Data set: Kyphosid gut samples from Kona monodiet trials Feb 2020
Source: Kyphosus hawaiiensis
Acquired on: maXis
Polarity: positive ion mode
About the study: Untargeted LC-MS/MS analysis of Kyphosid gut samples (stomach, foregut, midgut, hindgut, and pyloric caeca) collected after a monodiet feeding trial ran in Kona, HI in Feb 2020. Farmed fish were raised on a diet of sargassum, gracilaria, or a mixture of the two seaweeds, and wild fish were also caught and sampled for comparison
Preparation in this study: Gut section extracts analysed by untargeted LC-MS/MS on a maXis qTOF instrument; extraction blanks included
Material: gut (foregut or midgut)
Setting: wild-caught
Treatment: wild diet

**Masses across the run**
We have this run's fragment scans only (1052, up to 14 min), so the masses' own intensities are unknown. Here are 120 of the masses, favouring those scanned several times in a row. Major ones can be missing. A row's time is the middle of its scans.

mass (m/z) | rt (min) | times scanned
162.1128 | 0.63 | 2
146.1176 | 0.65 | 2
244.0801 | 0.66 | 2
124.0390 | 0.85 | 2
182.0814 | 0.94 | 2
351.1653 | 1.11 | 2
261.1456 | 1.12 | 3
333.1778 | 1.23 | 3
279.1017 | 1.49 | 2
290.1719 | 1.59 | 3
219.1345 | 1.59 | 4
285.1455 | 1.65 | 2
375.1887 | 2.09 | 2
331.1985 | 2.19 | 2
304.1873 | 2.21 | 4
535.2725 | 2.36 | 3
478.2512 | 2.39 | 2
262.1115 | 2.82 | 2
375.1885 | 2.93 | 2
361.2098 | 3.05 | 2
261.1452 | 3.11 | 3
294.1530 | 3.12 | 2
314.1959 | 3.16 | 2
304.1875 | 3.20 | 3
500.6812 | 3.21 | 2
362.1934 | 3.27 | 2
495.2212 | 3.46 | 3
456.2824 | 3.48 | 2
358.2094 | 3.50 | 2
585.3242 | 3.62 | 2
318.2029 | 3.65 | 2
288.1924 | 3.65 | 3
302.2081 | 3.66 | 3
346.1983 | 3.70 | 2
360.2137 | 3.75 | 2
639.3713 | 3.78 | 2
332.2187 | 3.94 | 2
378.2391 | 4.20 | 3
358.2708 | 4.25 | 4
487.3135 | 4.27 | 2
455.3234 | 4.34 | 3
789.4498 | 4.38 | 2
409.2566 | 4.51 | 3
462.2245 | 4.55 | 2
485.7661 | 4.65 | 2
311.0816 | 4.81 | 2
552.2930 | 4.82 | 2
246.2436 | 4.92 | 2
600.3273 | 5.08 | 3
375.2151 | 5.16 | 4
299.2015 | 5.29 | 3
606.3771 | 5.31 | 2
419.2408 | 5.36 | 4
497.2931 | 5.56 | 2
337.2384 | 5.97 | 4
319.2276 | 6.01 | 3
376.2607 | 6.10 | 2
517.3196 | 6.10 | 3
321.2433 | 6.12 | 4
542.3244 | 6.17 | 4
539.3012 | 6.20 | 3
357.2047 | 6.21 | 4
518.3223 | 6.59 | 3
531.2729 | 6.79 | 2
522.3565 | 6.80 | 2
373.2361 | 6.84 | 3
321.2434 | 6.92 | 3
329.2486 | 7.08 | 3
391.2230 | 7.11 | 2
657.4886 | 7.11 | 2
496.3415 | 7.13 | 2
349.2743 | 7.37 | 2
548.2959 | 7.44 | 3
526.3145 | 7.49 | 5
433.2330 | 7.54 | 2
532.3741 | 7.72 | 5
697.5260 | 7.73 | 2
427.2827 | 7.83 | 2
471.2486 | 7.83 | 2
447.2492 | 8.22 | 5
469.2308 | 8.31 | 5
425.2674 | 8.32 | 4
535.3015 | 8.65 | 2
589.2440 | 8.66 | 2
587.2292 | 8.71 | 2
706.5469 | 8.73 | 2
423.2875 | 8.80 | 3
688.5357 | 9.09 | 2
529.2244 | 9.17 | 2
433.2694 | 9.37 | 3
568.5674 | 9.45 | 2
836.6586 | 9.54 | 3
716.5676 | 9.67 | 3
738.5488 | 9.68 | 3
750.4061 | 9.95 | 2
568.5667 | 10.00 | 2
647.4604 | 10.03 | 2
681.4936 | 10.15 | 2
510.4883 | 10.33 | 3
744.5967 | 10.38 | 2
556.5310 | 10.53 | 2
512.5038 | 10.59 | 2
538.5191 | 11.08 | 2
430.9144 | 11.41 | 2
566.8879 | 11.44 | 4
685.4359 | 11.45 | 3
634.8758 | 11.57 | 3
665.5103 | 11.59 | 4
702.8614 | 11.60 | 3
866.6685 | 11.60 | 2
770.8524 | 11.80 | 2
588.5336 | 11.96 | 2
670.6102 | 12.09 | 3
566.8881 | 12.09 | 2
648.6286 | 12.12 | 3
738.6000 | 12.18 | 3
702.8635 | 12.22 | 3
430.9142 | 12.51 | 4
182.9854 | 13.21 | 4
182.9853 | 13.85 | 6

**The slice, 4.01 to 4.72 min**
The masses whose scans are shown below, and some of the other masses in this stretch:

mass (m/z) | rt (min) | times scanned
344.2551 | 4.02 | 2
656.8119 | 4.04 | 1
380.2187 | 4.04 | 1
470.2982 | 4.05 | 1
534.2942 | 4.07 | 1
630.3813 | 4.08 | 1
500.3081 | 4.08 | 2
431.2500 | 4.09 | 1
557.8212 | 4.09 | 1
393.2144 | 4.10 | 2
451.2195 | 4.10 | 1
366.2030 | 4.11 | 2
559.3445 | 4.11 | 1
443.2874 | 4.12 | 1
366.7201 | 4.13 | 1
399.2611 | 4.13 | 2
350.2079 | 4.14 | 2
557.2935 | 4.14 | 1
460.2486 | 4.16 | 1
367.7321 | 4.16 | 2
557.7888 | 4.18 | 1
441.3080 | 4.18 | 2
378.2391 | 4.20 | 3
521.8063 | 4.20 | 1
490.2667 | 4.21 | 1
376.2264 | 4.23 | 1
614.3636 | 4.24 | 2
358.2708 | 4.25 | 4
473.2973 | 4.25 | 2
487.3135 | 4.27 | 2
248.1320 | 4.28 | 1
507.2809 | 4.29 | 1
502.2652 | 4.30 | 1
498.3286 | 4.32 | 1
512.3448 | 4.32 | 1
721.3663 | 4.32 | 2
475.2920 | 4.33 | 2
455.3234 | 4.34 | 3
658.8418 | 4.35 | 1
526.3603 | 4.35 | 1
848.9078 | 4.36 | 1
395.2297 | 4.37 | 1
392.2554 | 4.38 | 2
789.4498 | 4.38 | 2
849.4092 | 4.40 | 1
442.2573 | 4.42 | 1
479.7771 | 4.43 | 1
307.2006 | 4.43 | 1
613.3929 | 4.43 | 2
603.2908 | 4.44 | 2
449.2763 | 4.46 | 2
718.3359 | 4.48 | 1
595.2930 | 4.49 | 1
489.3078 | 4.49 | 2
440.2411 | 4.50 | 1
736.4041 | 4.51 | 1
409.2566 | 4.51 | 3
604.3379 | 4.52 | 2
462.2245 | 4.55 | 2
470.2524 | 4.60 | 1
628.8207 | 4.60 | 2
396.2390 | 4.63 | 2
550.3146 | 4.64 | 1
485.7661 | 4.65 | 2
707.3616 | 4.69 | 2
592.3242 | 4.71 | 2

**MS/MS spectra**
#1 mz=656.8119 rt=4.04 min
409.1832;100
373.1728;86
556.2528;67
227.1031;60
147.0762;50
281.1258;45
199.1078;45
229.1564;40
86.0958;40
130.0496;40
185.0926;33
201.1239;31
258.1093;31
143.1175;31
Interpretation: Fragments with one fitting formula: 130.0496 C5H8NO3+, 86.0958 C5H12N+. Possible markers: 86.0958 (leucine or isoleucine immonium).

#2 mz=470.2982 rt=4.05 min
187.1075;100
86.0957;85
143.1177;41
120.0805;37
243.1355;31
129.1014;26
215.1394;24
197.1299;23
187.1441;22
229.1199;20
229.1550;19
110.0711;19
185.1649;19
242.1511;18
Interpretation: Best ion formula, uncertain: C22H40N5O6+. This spectrum alone may not be enough to confirm it.
Annotated peaks: m/z 243.1355 C14H17N3O+• | m/z 229.1550 C11H21N2O3+ | m/z 229.1199 C13H15N3O+• | m/z 215.1394 C10H19N2O3+ | m/z 187.1441 C9H19N2O2+ | m/z 187.1075 C8H15N2O3+ | m/z 185.1649 C10H21N2O+ | m/z 143.1177 C7H15N2O+ | m/z 129.1014 C6H13N2O+ | m/z 120.0805 C8H10N+ | m/z 110.0711 C5H8N3+ | m/z 86.0957 C5H12N+

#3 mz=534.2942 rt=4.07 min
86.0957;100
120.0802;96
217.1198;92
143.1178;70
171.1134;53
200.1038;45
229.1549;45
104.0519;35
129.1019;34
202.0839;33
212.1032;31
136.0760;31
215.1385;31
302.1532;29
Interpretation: Fragments with one fitting formula: 143.1178 C7H15N2O+, 136.0760 C8H10NO+, 120.0802 C8H10N+, 86.0957 C5H12N+. Possible markers: 136.0760 (tyrosine immonium), 120.0802 (phenylalanine immonium), 86.0957 (leucine or isoleucine immonium).

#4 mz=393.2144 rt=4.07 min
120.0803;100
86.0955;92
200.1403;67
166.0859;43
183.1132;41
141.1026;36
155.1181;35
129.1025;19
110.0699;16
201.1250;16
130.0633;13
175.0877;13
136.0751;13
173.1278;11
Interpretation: [M+H]+ of C19H28N4O5; a weak lead is Leu-Asn-Phe, CC(C)CC(N)C(=O)NC(CC(N)=O)C(=O)NC(Cc1ccccc1)C(=O)O or something close to it. Class: Polypeptides.
Annotated peaks: m/z 201.1250 C12H15N3+• | m/z 183.1132 C9H15N2O2+ | m/z 173.1278 C8H17N2O2+ | m/z 166.0859 C9H12NO2+ | m/z 155.1181 C8H15N2O+ | m/z 141.1026 C7H13N2O+ | m/z 136.0751 C8H10NO+ | m/z 129.1025 C6H13N2O+ | m/z 120.0803 C8H10N+ | m/z 86.0955 C5H12N+

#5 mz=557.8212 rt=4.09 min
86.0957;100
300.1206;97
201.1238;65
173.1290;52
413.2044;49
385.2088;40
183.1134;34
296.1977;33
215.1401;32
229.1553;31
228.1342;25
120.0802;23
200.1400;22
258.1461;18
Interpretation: Fragments with one fitting formula: 120.0802 C8H10N+, 86.0957 C5H12N+. Possible markers: 120.0802 (phenylalanine immonium), 86.0957 (leucine or isoleucine immonium).

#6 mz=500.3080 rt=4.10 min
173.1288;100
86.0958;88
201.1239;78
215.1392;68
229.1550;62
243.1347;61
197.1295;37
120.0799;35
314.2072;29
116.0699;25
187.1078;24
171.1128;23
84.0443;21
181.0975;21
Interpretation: Best ion formula, uncertain: C23H42N5O7+.
Annotated peaks: m/z 314.2072 C15H28N3O4+ | m/z 243.1347 C14H17N3O+• | m/z 229.1550 C11H21N2O3+ | m/z 215.1392 C10H19N2O3+ | m/z 201.1239 C9H17N2O3+ | m/z 187.1078 C8H15N2O3+ | m/z 181.0975 C9H13N2O2+ | m/z 173.1288 C8H17N2O2+ | m/z 171.1128 C8H15N2O2+ | m/z 120.0799 C8H10N+ | m/z 116.0699 C5H10NO2+ | m/z 86.0958 C5H12N+ | m/z 84.0443 C4H6NO+

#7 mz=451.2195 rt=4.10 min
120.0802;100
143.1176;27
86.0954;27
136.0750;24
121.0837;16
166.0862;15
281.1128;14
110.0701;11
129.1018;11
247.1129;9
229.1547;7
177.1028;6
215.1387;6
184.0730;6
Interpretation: Best ion formula, uncertain: C21H31N4O7+.
Annotated peaks: m/z 281.1128 C13H17N2O5+ | m/z 229.1547 C11H21N2O3+ | m/z 215.1387 C10H19N2O3+ | m/z 177.1028 C10H13N2O+ | m/z 166.0862 C9H12NO2+ | m/z 143.1176 C7H15N2O+ | m/z 136.0750 C8H10NO+ | m/z 129.1018 C6H13N2O+ | m/z 120.0802 C8H10N+ | m/z 110.0701 C5H8N3+ | m/z 86.0954 C5H12N+

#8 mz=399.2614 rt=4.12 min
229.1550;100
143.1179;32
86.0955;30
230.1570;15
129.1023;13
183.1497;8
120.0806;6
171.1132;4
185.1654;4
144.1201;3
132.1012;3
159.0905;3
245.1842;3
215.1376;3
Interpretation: Likely formula C19H34N4O5 ([M+H]+, ion C19H35N4O5+). Class: Polypeptides.
Annotated peaks: m/z 229.1550 C11H21N2O3+ | m/z 183.1497 C10H19N2O+ | m/z 143.1179 C7H15N2O+ | m/z 129.1023 C6H13N2O+ | m/z 120.0806 C8H10N+ | m/z 86.0955 C5H12N+

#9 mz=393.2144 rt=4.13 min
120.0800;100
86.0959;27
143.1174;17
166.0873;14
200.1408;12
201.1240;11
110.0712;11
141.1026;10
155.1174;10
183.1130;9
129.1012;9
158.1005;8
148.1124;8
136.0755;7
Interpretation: Likely formula C19H28N4O5 ([M+H]+, ion C19H29N4O5+). Class: Polypeptides.
Annotated peaks: m/z 201.1240 C9H17N2O3+ | m/z 183.1130 C9H15N2O2+ | m/z 155.1174 C8H15N2O+ | m/z 148.1124 C10H14N+ | m/z 143.1174 C7H15N2O+ | m/z 141.1026 C7H13N2O+ | m/z 136.0755 C8H10NO+ | m/z 129.1012 C6H13N2O+ | m/z 120.0800 C8H10N+ | m/z 110.0712 C5H8N3+ | m/z 86.0959 C5H12N+

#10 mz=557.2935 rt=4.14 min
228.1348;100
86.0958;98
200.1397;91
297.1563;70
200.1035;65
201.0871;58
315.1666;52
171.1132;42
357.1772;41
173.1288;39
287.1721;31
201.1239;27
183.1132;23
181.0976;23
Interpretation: Fragments with one fitting formula: 86.0958 C5H12N+. Possible markers: 86.0958 (leucine or isoleucine immonium).

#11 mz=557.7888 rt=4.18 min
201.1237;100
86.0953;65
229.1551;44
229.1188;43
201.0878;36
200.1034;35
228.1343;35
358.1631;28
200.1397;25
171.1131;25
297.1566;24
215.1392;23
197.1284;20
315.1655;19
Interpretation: Fragments with one fitting formula: 86.0953 C5H12N+. Possible markers: 86.0953 (leucine or isoleucine immonium).

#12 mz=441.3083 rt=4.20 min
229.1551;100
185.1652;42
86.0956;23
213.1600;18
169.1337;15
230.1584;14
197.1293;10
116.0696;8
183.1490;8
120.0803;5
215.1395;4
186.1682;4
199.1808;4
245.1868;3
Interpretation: Likely formula C22H40N4O5 ([M+H]+, ion C22H41N4O5+).
Annotated peaks: m/z 229.1551 C11H21N2O3+ | m/z 215.1395 C10H19N2O3+ | m/z 213.1600 C11H21N2O2+ | m/z 185.1652 C10H21N2O+ | m/z 183.1490 C10H19N2O+ | m/z 169.1337 C9H17N2O+ | m/z 120.0803 C8H10N+ | m/z 116.0696 C5H10NO2+ | m/z 86.0956 C5H12N+

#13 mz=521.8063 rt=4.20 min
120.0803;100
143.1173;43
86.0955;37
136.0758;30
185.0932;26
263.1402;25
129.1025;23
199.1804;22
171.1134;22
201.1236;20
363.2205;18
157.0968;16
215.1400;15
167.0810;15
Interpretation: Fragments with one fitting formula: 136.0758 C8H10NO+, 129.1025 C6H13N2O+, 120.0803 C8H10N+, 86.0955 C5H12N+. Possible markers: 136.0758 (tyrosine immonium), 120.0803 (phenylalanine immonium), 86.0955 (leucine or isoleucine immonium).

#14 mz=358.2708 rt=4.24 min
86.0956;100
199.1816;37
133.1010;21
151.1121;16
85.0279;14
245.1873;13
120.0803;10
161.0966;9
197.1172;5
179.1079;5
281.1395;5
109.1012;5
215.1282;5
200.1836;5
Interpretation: Likely formula C18H35N3O4 ([M+H]+, ion C18H36N3O4+).
Possible structures for C18H35N3O4 [M+H]+ (probability): Leu-leu-leu, CC(C)CC(N)C(=O)NC(CC(C)C)C(=O)NC(CC(C)C)C(=O)O (10%) | something else (90%)
Annotated peaks: m/z 245.1873 C15H23N3+• | m/z 215.1282 C11H19O4+ | m/z 197.1172 C11H17O3+ | m/z 161.0966 C11H13O+ | m/z 151.1121 C10H15O+ | m/z 133.1010 C10H13+ | m/z 120.0803 C8H10N+ | m/z 109.1012 C8H13+ | m/z 86.0956 C5H12N+ | m/z 85.0279 C4H5O2+

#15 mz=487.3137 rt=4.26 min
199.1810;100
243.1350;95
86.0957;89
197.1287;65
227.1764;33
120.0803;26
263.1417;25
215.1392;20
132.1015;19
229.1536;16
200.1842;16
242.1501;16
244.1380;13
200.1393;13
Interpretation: Likely formula C23H42N4O7 ([M+H]+, ion C23H43N4O7+).
Annotated peaks: m/z 263.1417 C19H19O+ | m/z 243.1350 C14H17N3O+• | m/z 242.1501 C11H20N3O3+ | m/z 229.1536 C11H21N2O3+ | m/z 215.1392 C10H19N2O3+ | m/z 200.1393 C9H18N3O2+ | m/z 199.1810 C11H23N2O+ | m/z 197.1287 C10H17N2O2+ | m/z 132.1015 C6H14NO2+ | m/z 120.0803 C8H10N+ | m/z 86.0957 C5H12N+

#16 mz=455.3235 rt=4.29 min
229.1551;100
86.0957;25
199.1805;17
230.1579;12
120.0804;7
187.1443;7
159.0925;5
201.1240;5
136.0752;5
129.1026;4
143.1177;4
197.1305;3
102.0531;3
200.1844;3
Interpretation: Ion formula C23H43N4O5+; adduct and structure open. Class: Polypeptides.
Annotated peaks: m/z 229.1551 C11H21N2O3+ | m/z 201.1240 C9H17N2O3+ | m/z 199.1805 C11H23N2O+ | m/z 187.1443 C9H19N2O2+ | m/z 136.0752 C8H10NO+ | m/z 120.0804 C8H10N+ | m/z 86.0957 C5H12N+

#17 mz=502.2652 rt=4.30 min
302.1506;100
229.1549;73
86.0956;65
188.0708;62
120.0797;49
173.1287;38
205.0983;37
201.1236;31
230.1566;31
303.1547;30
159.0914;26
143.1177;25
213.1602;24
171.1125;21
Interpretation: Fragments with one fitting formula: 159.0914 C10H11N2+, 143.1177 C7H15N2O+, 120.0797 C8H10N+, 86.0956 C5H12N+. Possible markers: 159.0914 (tryptophan immonium), 120.0797 (phenylalanine immonium), 86.0956 (leucine or isoleucine immonium).

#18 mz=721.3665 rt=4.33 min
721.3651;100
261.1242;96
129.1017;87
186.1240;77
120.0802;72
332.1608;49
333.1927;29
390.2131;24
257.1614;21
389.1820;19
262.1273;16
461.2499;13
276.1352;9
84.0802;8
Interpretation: Likely formula C36H48N8O8 ([M+H]+, ion C36H49N8O8+).
Annotated peaks: m/z 721.3651 C36H49N8O8+ precursor | m/z 261.1242 C14H17N2O3+ | m/z 186.1240 C8H16N3O2+ | m/z 129.1017 C6H13N2O+ | m/z 120.0802 C8H10N+ | m/z 84.0802 C5H10N+

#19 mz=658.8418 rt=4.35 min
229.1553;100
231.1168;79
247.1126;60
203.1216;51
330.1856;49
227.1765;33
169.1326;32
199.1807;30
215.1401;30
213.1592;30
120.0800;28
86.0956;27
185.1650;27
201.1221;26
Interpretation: Fragments with one fitting formula: 120.0800 C8H10N+, 86.0956 C5H12N+. Possible markers: 120.0800 (phenylalanine immonium).

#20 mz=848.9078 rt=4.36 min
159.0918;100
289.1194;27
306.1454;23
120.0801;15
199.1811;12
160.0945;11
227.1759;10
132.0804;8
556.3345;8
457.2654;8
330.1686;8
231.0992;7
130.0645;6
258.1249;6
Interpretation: Fragments with one fitting formula: 132.0804 C9H10N+, 130.0645 C9H8N+, 120.0801 C8H10N+.

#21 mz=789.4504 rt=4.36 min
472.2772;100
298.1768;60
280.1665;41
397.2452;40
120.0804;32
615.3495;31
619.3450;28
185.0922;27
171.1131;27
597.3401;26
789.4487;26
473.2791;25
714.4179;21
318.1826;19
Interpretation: Likely formula C38H60N8O10 ([M+H]+, ion C38H61N8O10+). Class: Polypeptides.
Annotated peaks: m/z 789.4487 C38H61N8O10+ precursor | m/z 714.4179 C36H56N7O8+ (C2H5NO2 lost) | m/z 185.0922 C8H13N2O3+ | m/z 171.1131 C8H15N2O2+ | m/z 120.0804 C8H10N+

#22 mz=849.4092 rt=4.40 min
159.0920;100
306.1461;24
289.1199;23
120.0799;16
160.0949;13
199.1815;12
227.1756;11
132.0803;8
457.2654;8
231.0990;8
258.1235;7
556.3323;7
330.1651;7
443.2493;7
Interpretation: Fragments with one fitting formula: 132.0803 C9H10N+, 120.0799 C8H10N+. Possible markers: 120.0799 (phenylalanine immonium).

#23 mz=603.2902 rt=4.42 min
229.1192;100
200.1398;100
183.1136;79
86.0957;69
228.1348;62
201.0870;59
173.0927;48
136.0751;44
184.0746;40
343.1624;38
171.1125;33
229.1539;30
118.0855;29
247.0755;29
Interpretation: Fragments with one fitting formula: 118.0855 C5H12NO2+, 86.0957 C5H12N+.

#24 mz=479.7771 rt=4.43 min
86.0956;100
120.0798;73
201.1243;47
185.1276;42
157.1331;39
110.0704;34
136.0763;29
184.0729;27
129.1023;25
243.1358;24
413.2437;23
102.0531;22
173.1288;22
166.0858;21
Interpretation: Fragments with one fitting formula: 136.0763 C8H10NO+, 129.1023 C6H13N2O+, 120.0798 C8H10N+, 110.0704 C5H8N3+, 86.0956 C5H12N+. Possible markers: 136.0763 (tyrosine immonium), 120.0798 (phenylalanine immonium), 110.0704 (histidine immonium).

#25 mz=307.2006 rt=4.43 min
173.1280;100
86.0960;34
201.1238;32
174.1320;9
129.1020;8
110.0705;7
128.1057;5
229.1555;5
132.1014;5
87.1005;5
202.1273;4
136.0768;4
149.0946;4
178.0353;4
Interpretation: Fragments with one fitting formula: 86.0960 C5H12N+. Possible markers: 86.0960 (leucine or isoleucine immonium). Formula candidates: C17H27N2O3+ 0.15.

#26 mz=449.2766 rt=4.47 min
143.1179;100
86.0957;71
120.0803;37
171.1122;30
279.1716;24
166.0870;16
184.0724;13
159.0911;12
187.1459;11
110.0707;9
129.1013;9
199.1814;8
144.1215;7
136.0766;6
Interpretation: Likely formula C23H36N4O5 ([M+H]+, ion C23H37N4O5+). Class: Polypeptides.
Annotated peaks: m/z 171.1122 C8H15N2O2+ | m/z 159.0911 C10H11N2+ | m/z 143.1179 C7H15N2O+ | m/z 129.1013 C6H13N2O+ | m/z 120.0803 C8H10N+ | m/z 110.0707 C5H8N3+ | m/z 86.0957 C5H12N+

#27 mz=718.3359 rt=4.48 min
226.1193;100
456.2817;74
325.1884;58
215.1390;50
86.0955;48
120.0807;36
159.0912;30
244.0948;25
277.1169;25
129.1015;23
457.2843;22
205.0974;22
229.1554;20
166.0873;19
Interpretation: Fragments with one fitting formula: 159.0912 C10H11N2+, 120.0807 C8H10N+, 86.0955 C5H12N+. Possible markers: 159.0912 (tryptophan immonium), 120.0807 (phenylalanine immonium).

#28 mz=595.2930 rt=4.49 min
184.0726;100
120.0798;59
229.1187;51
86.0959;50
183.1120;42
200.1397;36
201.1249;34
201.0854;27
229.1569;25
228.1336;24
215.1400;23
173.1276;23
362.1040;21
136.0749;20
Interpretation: Fragments with one fitting formula: 120.0798 C8H10N+, 86.0959 C5H12N+. Possible markers: 120.0798 (phenylalanine immonium).

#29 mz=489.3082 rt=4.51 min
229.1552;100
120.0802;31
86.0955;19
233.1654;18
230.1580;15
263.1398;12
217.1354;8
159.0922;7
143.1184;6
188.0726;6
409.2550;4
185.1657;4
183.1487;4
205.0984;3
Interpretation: Likely formula C26H40N4O5 ([M+H]+, ion C26H41N4O5+). Class: Polypeptides.
Annotated peaks: m/z 263.1398 C14H19N2O3+ | m/z 233.1654 C14H21N2O+ | m/z 229.1552 C11H21N2O3+ | m/z 159.0922 C10H11N2+ | m/z 143.1184 C7H15N2O+ | m/z 120.0802 C8H10N+ | m/z 86.0955 C5H12N+

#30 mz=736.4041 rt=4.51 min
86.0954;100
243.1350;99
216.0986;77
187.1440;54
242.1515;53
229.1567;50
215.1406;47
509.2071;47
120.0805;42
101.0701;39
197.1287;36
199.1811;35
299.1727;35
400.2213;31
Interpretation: Fragments with one fitting formula: 120.0805 C8H10N+, 101.0701 C4H9N2O+, 86.0954 C5H12N+. Possible markers: 120.0805 (phenylalanine immonium).

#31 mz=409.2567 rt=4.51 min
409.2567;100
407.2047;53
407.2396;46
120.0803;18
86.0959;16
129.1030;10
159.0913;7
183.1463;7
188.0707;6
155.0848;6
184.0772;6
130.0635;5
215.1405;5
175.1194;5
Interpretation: Fragments with one fitting formula: 159.0913 C10H11N2+, 155.0848 C12H11+, 120.0803 C8H10N+, 86.0959 C5H12N+. Possible markers: 120.0803 (phenylalanine immonium), 86.0959 (leucine or isoleucine immonium).

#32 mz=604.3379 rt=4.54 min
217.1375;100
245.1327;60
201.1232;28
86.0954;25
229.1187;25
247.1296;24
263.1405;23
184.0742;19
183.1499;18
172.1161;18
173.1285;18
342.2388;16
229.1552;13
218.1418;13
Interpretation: Likely formula C27H49N5O8S ([M+H]+, ion C27H50N5O8S+).
Annotated peaks: m/z 342.2388 C17H32N3O4+ | m/z 247.1296 C10H19N2O5+ | m/z 245.1327 C19H17+ | m/z 229.1552 C11H21N2O3+ | m/z 229.1187 C10H17N2O4+ | m/z 217.1375 C10H21N2OS+ | m/z 201.1232 C9H17N2O3+ | m/z 173.1285 C8H17N2O2+ | m/z 86.0954 C5H12N+

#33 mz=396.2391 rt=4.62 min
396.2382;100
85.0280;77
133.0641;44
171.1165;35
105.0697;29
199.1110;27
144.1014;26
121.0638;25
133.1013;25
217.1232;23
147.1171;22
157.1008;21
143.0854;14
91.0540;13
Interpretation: acylcarnitine; CAR 14:4;O2; C21H33NO6; [M+H]+.
Annotated peaks: m/z 396.2382 C21H34NO6+ precursor | m/z 199.1110 C14H15O+ | m/z 171.1165 C13H15+ | m/z 157.1008 C12H13+ | m/z 147.1171 C11H15+ | m/z 144.1014 C7H14NO2+ | m/z 143.0854 C11H11+ | m/z 133.1013 C10H13+ | m/z 133.0641 C9H9O+ | m/z 121.0638 C8H9O+ | m/z 105.0697 C8H9+ | m/z 91.0540 C7H7+ | m/z 85.0280 C4H5O2+

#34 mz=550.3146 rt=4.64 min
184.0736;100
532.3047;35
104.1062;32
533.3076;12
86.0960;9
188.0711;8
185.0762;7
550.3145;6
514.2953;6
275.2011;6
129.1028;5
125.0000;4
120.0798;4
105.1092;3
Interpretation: Fragments with one fitting formula: 104.1062 C5H14NO+, 86.0960 C5H12N+. Possible markers: 104.1062 (choline).

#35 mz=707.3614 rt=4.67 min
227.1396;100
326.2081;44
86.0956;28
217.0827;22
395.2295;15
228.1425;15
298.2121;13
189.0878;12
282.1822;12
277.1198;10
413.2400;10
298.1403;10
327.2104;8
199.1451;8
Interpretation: Fragments with one fitting formula: 86.0956 C5H12N+.

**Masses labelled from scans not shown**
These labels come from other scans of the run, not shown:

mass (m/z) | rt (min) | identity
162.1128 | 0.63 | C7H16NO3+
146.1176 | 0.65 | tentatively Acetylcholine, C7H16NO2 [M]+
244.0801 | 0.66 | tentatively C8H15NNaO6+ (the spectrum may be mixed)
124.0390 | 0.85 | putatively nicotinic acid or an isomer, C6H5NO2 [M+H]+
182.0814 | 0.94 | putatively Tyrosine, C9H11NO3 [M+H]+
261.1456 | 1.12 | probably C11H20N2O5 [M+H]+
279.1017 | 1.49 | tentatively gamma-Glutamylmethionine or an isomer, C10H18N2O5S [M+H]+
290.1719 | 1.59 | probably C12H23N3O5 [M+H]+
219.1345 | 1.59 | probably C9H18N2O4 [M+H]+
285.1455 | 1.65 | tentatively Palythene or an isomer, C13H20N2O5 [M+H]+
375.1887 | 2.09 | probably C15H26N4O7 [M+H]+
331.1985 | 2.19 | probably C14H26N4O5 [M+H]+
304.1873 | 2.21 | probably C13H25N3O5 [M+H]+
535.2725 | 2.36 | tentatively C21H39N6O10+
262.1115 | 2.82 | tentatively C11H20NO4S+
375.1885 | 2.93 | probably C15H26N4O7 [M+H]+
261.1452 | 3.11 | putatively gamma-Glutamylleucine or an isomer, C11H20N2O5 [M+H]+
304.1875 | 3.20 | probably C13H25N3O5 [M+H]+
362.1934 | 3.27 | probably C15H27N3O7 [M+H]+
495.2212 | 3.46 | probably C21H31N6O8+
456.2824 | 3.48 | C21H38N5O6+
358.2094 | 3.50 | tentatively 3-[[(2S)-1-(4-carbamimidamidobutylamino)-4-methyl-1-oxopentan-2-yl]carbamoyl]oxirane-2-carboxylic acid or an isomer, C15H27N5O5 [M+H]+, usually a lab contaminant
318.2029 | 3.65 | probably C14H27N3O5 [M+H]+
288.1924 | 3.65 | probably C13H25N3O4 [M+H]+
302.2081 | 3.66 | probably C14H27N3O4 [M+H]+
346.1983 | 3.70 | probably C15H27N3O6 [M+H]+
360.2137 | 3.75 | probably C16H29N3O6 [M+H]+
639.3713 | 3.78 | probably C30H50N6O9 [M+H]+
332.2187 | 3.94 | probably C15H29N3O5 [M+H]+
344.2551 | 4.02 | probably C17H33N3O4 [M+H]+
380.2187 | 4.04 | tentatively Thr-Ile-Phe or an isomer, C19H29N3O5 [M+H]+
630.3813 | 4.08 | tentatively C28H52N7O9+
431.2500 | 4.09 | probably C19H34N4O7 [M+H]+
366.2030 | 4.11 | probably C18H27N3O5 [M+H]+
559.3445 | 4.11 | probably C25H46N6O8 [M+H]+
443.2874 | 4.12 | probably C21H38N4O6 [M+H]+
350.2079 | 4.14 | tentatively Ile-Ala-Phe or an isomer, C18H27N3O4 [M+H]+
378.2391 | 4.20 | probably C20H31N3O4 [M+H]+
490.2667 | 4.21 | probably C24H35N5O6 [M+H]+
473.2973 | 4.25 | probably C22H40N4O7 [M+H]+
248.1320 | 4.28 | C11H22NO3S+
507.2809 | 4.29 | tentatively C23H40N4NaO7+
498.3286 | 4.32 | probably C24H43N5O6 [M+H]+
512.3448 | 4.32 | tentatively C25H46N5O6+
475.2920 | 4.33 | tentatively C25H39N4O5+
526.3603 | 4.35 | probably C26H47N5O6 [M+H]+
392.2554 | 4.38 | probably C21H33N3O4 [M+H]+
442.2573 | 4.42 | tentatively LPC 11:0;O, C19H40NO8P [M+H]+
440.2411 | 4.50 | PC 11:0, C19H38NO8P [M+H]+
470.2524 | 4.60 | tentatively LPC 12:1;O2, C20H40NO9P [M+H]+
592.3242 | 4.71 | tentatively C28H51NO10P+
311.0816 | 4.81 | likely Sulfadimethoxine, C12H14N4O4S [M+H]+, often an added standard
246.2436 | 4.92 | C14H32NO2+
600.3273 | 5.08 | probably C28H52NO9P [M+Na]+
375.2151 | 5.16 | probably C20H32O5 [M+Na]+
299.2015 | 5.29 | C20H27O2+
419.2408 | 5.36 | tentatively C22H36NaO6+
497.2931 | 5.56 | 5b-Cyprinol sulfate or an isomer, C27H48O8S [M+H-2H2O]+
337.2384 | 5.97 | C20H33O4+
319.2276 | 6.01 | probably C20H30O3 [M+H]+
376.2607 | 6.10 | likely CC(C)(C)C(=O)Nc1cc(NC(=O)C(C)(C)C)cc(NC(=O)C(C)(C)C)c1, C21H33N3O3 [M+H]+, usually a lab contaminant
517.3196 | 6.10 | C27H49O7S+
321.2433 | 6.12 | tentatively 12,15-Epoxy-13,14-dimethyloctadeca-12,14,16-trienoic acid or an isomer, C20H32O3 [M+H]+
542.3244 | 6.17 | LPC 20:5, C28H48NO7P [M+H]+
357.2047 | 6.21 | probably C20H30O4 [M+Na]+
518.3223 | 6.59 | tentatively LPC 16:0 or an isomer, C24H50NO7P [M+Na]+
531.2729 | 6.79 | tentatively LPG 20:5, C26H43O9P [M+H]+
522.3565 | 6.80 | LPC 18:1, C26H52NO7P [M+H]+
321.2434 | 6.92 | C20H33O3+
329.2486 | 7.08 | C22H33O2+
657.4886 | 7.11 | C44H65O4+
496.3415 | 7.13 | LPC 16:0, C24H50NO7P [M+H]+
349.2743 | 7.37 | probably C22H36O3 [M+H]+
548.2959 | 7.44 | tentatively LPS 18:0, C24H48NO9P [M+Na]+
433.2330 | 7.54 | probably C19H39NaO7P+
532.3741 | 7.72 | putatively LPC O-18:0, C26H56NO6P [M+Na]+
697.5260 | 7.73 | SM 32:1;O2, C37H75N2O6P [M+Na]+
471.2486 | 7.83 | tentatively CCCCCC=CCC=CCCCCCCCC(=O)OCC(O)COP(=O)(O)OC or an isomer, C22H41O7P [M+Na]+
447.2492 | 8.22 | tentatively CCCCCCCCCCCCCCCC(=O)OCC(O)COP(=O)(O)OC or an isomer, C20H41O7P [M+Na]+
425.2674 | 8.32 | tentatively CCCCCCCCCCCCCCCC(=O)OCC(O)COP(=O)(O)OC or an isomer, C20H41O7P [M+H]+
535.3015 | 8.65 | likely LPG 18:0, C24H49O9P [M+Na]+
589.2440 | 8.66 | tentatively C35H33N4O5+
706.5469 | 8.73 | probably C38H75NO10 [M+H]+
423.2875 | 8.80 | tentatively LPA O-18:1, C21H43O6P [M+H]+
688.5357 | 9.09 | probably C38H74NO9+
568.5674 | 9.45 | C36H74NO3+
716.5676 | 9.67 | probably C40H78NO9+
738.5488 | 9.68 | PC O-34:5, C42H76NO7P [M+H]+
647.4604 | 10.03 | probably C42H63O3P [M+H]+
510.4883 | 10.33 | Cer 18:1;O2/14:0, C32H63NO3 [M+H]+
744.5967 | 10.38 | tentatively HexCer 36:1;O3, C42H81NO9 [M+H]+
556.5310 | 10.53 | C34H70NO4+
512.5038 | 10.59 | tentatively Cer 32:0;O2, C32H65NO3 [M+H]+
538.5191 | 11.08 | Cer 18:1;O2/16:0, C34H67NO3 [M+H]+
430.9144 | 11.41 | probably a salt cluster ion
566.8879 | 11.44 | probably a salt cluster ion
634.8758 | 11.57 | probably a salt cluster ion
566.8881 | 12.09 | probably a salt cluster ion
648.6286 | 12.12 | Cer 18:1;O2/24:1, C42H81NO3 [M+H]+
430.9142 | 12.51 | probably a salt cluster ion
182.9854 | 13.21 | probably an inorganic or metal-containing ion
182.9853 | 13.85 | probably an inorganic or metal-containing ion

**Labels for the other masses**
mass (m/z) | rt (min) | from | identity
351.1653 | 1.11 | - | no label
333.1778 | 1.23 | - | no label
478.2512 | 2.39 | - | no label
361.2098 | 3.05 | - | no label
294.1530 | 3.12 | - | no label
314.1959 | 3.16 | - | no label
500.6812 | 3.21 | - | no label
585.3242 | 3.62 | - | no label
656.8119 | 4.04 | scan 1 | no label
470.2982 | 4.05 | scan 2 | tentatively C22H40N5O6+
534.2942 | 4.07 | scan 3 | no label
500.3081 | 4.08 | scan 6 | tentatively C23H42N5O7+
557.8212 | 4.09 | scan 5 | no label
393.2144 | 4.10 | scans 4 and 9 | tentatively Leu-Asn-Phe or an isomer, C19H28N4O5 [M+H]+
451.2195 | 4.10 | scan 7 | tentatively C21H31N4O7+
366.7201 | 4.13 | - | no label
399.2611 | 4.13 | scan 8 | probably C19H34N4O5 [M+H]+
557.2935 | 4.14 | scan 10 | no label
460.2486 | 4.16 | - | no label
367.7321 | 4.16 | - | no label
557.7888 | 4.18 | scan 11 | no label
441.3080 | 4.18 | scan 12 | probably C22H40N4O5 [M+H]+
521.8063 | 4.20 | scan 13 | no label
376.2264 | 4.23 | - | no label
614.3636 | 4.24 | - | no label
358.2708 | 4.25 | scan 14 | probably C18H35N3O4 [M+H]+
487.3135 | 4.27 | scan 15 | probably C23H42N4O7 [M+H]+
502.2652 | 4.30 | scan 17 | no label
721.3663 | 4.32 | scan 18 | probably C36H48N8O8 [M+H]+
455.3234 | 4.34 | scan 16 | C23H43N4O5+
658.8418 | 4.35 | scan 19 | no label
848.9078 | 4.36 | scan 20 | no label
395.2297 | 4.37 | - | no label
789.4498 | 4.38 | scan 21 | probably C38H60N8O10 [M+H]+
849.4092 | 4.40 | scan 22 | no label
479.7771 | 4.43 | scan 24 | no label
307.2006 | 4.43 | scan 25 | no label
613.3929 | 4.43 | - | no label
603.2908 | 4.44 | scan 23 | no label
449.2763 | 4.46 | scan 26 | probably C23H36N4O5 [M+H]+
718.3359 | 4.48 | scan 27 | no label
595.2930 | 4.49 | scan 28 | no label
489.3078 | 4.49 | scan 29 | probably C26H40N4O5 [M+H]+
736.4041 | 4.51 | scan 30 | no label
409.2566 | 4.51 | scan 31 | no label
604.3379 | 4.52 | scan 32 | probably C27H49N5O8S [M+H]+
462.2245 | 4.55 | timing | probably [M+Na]+ of the molecule that gives 440.2411 (PC 11:0)
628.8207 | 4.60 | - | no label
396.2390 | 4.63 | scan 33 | CAR 14:4;O2, C21H33NO6 [M+H]+
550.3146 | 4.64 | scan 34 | no label
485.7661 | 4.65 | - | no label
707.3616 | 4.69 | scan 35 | no label
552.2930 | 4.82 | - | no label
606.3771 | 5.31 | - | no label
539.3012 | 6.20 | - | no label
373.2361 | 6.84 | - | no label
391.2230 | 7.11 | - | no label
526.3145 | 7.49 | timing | probably [M+H]+ of the molecule that gives 548.2959 (tentatively LPS 18:0)
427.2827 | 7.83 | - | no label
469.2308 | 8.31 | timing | probably [M+2Na-H]+ of the molecule that gives 425.2674 (tentatively CCCCCCCCCCCCCCCC(=O)OCC(O)COP(=O)(O)OC or an isomer)
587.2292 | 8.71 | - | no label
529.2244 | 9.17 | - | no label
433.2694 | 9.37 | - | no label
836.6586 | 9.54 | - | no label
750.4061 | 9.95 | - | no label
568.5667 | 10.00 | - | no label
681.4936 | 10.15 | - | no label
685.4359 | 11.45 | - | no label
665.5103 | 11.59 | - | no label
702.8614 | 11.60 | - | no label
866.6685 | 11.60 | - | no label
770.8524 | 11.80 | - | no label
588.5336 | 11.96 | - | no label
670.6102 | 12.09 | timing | probably [M+Na]+ of the molecule that gives 648.6286 (Cer 18:1;O2/24:1)
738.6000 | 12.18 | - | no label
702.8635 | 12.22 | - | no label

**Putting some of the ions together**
- At 4.50 min, 2 masses probably come from one molecule, PC 11:0 (C19H38NO8P): 440.2411 [M+H]+ and 462.2245 [M+Na]+.
- At 7.44 min, 2 masses probably come from one molecule, tentatively LPS 18:0 (C24H48NO9P): 548.2959 [M+Na]+ and 526.3145 [M+H]+.
- At 8.32 min, 2 masses probably come from one molecule, tentatively CCCCCCCCCCCCCCCC(=O)OCC(O)COP(=O)(O)OC or an isomer (C20H41O7P): 425.2674 [M+H]+ and 469.2308 [M+2Na-H]+.
- At 12.12 min, 2 masses probably come from one molecule, Cer 18:1;O2/24:1 (C42H81NO3): 648.6286 [M+H]+ and 670.6102 [M+Na]+.